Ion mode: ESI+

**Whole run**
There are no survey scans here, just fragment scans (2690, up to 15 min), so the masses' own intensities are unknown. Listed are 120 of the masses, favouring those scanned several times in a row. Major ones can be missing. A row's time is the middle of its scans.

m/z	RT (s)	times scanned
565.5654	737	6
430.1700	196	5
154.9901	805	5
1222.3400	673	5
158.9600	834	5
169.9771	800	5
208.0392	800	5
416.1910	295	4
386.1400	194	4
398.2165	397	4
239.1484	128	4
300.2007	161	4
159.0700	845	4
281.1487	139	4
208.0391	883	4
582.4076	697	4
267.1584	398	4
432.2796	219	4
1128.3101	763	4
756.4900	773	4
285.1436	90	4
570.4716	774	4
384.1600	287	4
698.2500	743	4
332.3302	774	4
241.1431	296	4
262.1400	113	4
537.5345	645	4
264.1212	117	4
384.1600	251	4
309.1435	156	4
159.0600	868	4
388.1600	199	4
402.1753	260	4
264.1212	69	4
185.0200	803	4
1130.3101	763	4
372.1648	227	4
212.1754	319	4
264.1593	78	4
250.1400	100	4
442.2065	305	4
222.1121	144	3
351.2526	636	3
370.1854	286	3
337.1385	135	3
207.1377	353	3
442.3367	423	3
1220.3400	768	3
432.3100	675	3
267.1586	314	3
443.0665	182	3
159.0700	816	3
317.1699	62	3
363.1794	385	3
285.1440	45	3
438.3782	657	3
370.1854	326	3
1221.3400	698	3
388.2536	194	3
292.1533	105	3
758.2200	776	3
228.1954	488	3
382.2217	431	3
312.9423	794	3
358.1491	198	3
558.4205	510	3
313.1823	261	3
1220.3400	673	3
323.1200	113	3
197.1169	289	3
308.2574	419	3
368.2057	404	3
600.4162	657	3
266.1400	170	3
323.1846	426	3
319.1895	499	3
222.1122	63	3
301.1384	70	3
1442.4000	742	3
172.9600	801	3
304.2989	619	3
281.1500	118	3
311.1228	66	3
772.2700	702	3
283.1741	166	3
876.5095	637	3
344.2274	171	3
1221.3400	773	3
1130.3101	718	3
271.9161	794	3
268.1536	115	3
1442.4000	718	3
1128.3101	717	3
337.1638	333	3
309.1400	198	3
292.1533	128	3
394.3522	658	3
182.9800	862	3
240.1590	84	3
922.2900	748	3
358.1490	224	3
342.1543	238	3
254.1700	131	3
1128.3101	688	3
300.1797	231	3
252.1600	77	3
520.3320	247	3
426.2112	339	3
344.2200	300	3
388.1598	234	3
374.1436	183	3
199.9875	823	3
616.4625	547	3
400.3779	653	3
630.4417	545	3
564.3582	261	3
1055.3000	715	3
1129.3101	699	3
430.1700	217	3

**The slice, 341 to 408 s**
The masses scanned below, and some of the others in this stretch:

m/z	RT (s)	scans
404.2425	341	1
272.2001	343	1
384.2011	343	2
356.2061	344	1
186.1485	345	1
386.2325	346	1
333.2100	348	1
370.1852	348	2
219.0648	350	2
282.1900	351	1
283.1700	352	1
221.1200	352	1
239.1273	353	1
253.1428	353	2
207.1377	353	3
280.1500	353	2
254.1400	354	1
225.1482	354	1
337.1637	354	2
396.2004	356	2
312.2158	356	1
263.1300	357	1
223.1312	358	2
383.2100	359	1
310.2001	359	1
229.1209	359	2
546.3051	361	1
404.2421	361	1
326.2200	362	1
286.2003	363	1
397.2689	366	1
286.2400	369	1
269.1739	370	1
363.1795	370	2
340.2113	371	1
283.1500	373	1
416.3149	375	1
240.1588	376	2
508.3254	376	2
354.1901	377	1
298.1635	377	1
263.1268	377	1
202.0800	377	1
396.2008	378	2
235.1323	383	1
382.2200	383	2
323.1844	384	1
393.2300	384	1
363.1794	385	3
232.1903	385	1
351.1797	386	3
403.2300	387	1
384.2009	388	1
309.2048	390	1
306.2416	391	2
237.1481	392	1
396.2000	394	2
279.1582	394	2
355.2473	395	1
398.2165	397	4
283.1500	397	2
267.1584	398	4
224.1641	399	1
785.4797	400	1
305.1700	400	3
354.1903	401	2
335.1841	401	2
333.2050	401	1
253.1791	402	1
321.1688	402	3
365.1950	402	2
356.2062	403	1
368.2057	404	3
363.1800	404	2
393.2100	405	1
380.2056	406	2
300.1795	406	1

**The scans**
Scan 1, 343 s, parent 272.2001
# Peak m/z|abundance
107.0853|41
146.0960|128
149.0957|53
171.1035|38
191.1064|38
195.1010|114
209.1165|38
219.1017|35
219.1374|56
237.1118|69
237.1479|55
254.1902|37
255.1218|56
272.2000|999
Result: Likely formula C18H25NO ([M+H]+, ion C18H26NO+).
Annotated peaks:
- m/z 107.0853 C8H11+
- m/z 146.0960 C10H12N+
- m/z 149.0957 C10H13O+
- m/z 171.1035 C12H13N+•
- m/z 254.1902 C18H24N+ loss of H2O
- m/z 272.2000 C18H26NO+ (precursor)

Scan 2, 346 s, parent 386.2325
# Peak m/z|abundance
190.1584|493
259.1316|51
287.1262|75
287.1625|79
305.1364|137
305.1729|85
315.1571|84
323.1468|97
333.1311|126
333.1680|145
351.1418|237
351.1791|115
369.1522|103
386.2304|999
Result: No annotation.

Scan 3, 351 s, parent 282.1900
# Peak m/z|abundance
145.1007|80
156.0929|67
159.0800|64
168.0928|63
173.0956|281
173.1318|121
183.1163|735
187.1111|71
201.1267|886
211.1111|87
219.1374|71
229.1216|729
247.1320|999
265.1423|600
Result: Unassigned.

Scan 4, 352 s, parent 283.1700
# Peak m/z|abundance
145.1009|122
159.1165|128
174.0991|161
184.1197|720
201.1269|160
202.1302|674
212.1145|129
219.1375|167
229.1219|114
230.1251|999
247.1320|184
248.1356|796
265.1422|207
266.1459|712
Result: Small ions: 159.1165 C12H15+.

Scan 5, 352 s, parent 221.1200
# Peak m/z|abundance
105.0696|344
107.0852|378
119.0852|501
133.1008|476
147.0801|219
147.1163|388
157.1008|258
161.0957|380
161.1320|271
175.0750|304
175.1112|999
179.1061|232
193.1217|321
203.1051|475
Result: No confident match or formula.

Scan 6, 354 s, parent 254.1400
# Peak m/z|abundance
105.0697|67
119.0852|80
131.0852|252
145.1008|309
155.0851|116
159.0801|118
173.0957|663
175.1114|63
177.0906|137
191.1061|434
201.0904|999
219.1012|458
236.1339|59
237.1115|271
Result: Small ions: 131.0852 C10H11+, 119.0852 C9H11+, 105.0697 C8H9+.

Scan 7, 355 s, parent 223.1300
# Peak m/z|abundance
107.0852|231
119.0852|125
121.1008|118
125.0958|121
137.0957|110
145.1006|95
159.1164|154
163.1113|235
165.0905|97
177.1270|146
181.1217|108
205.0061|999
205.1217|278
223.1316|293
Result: Small ions: 125.0958 C8H13O+.

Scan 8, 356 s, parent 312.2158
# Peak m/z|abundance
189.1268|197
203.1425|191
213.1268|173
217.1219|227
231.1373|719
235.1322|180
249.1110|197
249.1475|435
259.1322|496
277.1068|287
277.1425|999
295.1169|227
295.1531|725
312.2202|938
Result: No annotation.

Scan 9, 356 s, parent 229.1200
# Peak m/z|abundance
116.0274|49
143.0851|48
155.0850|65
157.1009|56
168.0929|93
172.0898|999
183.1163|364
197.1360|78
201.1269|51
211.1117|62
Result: Best ion formula, uncertain: C13H18NaO2+. Another ion of the same compound would help confirm this.

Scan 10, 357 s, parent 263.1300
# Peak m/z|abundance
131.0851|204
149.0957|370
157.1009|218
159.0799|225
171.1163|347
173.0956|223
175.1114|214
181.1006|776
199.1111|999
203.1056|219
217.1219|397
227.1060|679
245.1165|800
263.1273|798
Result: Best ion formula, uncertain: C15H19O4+.
Annotated peaks:
- m/z 131.0851 C10H11+
- m/z 149.0957 C10H13O+
- m/z 157.1009 C12H13+
- m/z 159.0799 C11H11O+
- m/z 171.1163 C13H15+ loss of C2H4O4
- m/z 173.0956 C12H13O+ loss of C3H6O3
- m/z 175.1114 C12H15O+ loss of C3H4O3
- m/z 181.1006 C14H13+
- m/z 199.1111 C14H15O+ loss of CH2O2 + H2O
- m/z 203.1056 C13H15O2+ loss of C2H4O2
- m/z 217.1219 C14H17O2+ loss of CH2O2
- m/z 227.1060 C15H15O2+ loss of 2 H2O
- m/z 245.1165 C15H17O3+ loss of H2O
- m/z 263.1273 C15H19O4+ (precursor)

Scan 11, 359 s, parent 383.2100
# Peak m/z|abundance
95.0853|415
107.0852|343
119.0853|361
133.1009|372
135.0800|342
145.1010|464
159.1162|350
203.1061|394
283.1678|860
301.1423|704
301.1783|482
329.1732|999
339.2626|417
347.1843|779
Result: Small ions: 159.1162 C12H15+, 135.0800 C9H11O+, 119.0853 C9H11+, 107.0852 C8H11+, 95.0853 C7H11+.

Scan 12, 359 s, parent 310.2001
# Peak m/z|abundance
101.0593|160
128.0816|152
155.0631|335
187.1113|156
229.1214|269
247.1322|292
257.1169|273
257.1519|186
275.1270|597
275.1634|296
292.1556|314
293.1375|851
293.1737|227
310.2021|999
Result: Best ion formula, uncertain: C17H28NO4+.

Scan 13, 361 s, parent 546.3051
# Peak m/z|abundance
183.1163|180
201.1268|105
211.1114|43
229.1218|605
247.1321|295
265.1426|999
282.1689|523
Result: Ranked ion formulas (unconfirmed): C30H44NO8+, score 0.83. Assuming C30H44NO8+: peaks explained: 282.1689 C15H24NO4+, 265.1426 C15H21O4+, 247.1321 C15H19O3+, 229.1218 C15H17O2+, 211.1114 C15H15O+, 201.1268 C14H17O+, 183.1163 C14H15+.

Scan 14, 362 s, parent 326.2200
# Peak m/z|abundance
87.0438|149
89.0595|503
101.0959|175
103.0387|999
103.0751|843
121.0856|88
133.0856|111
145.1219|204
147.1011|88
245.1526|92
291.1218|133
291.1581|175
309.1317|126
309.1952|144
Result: Small ions: 147.1011 C7H15O3+, 145.1219 C8H17O2+, 103.0751 C5H11O2+, 103.0387 C4H7O3+, 101.0959 C6H13O+, 89.0595 C4H9O2+, 87.0438 C4H7O2+. Commonly read as 89.0595 (polyethylene glycol unit), though other structures fit.

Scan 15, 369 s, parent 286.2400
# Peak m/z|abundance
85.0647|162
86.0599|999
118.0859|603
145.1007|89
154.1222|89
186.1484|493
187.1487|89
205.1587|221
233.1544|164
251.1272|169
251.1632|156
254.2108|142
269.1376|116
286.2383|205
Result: Small ions: 86.0599 C4H8NO+, 85.0647 C5H9O+.

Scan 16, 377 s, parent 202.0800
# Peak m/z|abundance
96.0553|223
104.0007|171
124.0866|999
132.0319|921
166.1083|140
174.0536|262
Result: Small ions: 124.0866 C6H10N3+, 96.0553 C4H6N3+.

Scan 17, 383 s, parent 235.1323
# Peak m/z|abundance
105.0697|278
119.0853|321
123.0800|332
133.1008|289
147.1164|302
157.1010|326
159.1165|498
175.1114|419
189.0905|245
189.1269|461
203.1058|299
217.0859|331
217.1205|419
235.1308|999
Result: Neutral losses: H2O to 217.1205, CH4O to 203.1058, CH2O2 to 189.1269, C2H4O2 to 175.1114. Small ions: 159.1165 C12H15+, 157.1010 C12H13+, 147.1164 C11H15+, 123.0800 C8H11O+, 119.0853 C9H11+, 105.0697 C8H9+.

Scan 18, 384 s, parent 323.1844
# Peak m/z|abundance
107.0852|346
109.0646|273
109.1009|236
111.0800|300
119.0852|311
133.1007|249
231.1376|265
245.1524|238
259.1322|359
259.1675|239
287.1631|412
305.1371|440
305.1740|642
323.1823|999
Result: Neutral losses: H2O to 305.1740, 2 H2O to 287.1631, CH2O2 + H2O to 259.1675. Small ions: 119.0852 C9H11+, 111.0800 C7H11O+, 109.1009 C8H13+, 109.0646 C7H9O+, 107.0852 C8H11+.

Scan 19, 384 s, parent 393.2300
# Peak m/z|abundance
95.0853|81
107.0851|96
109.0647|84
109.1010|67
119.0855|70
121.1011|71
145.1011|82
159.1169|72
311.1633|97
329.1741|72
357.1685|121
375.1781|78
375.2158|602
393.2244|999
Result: Small ions: 159.1169 C12H15+, 119.0855 C9H11+, 109.1010 C8H13+, 109.0647 C7H9O+, 107.0851 C8H11+, 95.0853 C7H11+.

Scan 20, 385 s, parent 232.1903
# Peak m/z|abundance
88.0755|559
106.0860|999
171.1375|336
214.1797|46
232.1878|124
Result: Likely N,N-bis(2-hydroxyethyl)octanamide, CCCCCCCC(=O)N(CCO)CCO (C12H25NO3, [M+H]+). Class: Fatty Acyls.
Candidates for C12H25NO3 [M+H]+, with the chance of each:
- N,N-bis(2-hydroxyethyl)octanamide, CCCCCCCC(=O)N(CCO)CCO 78%
- none of these 22%
Annotated peaks:
- m/z 88.0755 C4H10NO+
- m/z 106.0860 C4H12NO2+ (*N(CCO)CCO)
- m/z 171.1375 C10H19O2+ loss of C2H7NO
- m/z 214.1797 C12H24NO2+ loss of H2O
- m/z 232.1878 C12H26NO3+ (precursor)

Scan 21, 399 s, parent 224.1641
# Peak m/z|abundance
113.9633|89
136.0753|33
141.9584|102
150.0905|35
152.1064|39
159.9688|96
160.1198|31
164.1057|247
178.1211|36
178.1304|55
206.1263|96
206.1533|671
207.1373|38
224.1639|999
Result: Likely formula C13H21NO2 ([M+H]+, ion C13H22NO2+).
Annotated peaks:
- m/z 136.0753 C8H10NO+ loss of C5H12O
- m/z 150.0905 C9H12NO+ loss of C4H10O
- m/z 152.1064 C9H14NO+ loss of C4H8O
- m/z 164.1057 C10H14NO+ loss of C3H8O
- m/z 206.1533 C13H20NO+ loss of H2O
- m/z 207.1373 C13H19O2+ loss of NH3
- m/z 224.1639 C13H22NO2+ (precursor)

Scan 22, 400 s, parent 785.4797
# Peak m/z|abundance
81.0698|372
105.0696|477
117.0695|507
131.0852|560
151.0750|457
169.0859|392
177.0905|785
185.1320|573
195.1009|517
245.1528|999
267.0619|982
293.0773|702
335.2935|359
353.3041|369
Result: Small ions: 169.0859 C9H13O3+, 131.0852 C10H11+, 117.0695 C9H9+, 105.0696 C8H9+, 81.0698 C6H9+.

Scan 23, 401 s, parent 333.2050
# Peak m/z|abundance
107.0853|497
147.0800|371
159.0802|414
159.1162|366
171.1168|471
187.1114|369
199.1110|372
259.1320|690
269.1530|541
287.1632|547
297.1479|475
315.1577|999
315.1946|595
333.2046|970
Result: The ion is C20H29O4+.
Annotated peaks:
- m/z 107.0853 C8H11+
- m/z 147.0800 C10H11O+
- m/z 159.0802 C11H11O+
- m/z 159.1162 C12H15+
- m/z 171.1168 C13H15+
- m/z 187.1114 C13H15O+
- m/z 199.1110 C14H15O+
- m/z 259.1320 C16H19O3+ loss of C4H10O
- m/z 269.1530 C18H21O2+
- m/z 287.1632 C18H23O3+ loss of C2H6O
- m/z 315.1946 C20H27O3+ loss of H2O
- m/z 333.2046 C20H29O4+ (precursor)

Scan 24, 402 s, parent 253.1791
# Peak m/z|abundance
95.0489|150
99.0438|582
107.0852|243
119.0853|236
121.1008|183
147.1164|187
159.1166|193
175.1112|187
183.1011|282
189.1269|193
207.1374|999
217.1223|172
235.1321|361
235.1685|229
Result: Likely formula C15H24O3 ([M+H]+, ion C15H25O3+).
Annotated peaks:
- m/z 95.0489 C6H7O+
- m/z 99.0438 C5H7O2+
- m/z 107.0852 C8H11+
- m/z 119.0853 C9H11+
- m/z 147.1164 C11H15+
- m/z 159.1166 C12H15+
- m/z 175.1112 C12H15O+
- m/z 183.1011 C10H15O3+ loss of C5H10
- m/z 189.1269 C13H17O+
- m/z 207.1374 C13H19O2+ loss of C2H6O
- m/z 235.1685 C15H23O2+ loss of H2O

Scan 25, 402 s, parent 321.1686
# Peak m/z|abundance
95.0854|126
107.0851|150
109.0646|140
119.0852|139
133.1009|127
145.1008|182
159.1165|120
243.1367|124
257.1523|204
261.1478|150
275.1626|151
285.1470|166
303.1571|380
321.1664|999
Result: Neutral losses: H2O to 303.1571, 2 H2O to 285.1470, CH2O2 to 275.1626, CH2O2 + H2O to 257.1523. Small ions: 159.1165 C12H15+, 119.0852 C9H11+, 109.0646 C7H9O+, 107.0851 C8H11+, 95.0854 C7H11+.

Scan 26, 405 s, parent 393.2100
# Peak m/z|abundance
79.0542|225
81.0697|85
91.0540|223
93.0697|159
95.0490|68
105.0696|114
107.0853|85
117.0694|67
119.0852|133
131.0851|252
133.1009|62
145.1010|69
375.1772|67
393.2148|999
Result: Small ions: 131.0851 C10H11+, 119.0852 C9H11+, 117.0694 C9H9+, 107.0853 C8H11+, 105.0696 C8H9+, 95.0490 C6H7O+, 93.0697 C7H9+, 91.0540 C7H7+, 81.0697 C6H9+, 79.0542 C6H7+. Commonly read as 91.0540 (benzyl or tropylium), though other structures fit. Ranked ion formulas (unconfirmed): C18H33O9+, score 0.45.

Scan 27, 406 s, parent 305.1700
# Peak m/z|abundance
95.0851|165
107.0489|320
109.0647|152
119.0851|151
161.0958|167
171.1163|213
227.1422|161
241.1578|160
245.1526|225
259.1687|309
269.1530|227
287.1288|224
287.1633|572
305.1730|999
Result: Small ions: 119.0851 C9H11+, 109.0647 C7H9O+, 95.0851 C7H11+.

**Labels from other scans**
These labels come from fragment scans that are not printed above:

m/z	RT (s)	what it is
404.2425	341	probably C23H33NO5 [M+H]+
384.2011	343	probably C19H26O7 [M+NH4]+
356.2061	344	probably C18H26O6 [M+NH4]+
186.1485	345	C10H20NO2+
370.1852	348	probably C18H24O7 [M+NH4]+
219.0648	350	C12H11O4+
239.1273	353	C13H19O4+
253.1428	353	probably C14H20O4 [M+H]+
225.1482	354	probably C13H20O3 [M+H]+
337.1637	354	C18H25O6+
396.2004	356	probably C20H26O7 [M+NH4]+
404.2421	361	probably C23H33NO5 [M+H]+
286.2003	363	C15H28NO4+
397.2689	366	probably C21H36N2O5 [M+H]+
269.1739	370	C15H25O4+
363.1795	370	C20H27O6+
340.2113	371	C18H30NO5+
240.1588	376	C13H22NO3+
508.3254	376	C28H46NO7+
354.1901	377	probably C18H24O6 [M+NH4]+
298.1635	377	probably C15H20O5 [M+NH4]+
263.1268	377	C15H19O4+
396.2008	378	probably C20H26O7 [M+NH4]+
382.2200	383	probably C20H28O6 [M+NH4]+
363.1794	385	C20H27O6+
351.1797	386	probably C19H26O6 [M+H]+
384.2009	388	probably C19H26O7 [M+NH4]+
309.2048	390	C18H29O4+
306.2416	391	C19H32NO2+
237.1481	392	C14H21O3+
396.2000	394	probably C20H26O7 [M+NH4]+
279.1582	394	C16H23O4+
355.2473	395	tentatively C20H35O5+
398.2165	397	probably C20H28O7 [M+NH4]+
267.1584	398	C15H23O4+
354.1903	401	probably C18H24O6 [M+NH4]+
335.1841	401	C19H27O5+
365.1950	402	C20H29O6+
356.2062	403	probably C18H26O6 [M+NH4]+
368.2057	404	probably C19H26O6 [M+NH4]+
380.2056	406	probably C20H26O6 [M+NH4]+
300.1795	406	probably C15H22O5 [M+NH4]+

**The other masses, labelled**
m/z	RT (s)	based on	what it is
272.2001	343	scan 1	probably C18H25NO [M+H]+
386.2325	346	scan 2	unlabelled
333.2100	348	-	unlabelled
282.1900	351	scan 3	unlabelled
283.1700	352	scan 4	unlabelled
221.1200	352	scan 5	unlabelled
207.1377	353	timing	probably [M+H-H2O]+ of the molecule that gives 225.1482 (C13H20O3)
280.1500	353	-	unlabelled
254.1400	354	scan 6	unlabelled
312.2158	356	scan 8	unlabelled
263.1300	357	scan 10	tentatively C15H19O4+
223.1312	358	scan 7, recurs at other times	unlabelled (perhaps background, or a peak's tail)
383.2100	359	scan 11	unlabelled
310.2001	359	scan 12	tentatively C17H28NO4+
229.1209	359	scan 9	tentatively C13H18NaO2+
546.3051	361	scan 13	unlabelled
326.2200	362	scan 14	unlabelled
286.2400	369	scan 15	unlabelled
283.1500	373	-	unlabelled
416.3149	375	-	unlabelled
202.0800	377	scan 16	unlabelled
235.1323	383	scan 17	unlabelled
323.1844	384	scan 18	unlabelled
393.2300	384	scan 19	unlabelled
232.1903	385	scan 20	likely N,N-bis(2-hydroxyethyl)octanamide, C12H25NO3 [M+H]+, usually a lab contaminant
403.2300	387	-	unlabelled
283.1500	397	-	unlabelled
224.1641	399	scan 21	probably C13H21NO2 [M+H]+
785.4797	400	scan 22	unlabelled
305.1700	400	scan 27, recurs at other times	unlabelled (perhaps background, or a peak's tail)
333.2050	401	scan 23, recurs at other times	C20H29O4+ (perhaps background, or a peak's tail)
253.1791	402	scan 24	probably C15H24O3 [M+H]+
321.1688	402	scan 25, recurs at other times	unlabelled (perhaps background, or a peak's tail)
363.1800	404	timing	probably [M+H]+ of the molecule that gives 380.2056 (C20H26O6)
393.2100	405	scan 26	unlabelled

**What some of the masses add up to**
- At 354 s, 2 masses probably come from one molecule, C13H20O3: 225.1482 [M+H]+ and 207.1377 [M+H-H2O]+.
- At 406 s, 2 masses probably come from one molecule, C20H26O6: 380.2056 [M+NH4]+ and 363.1800 [M+H]+.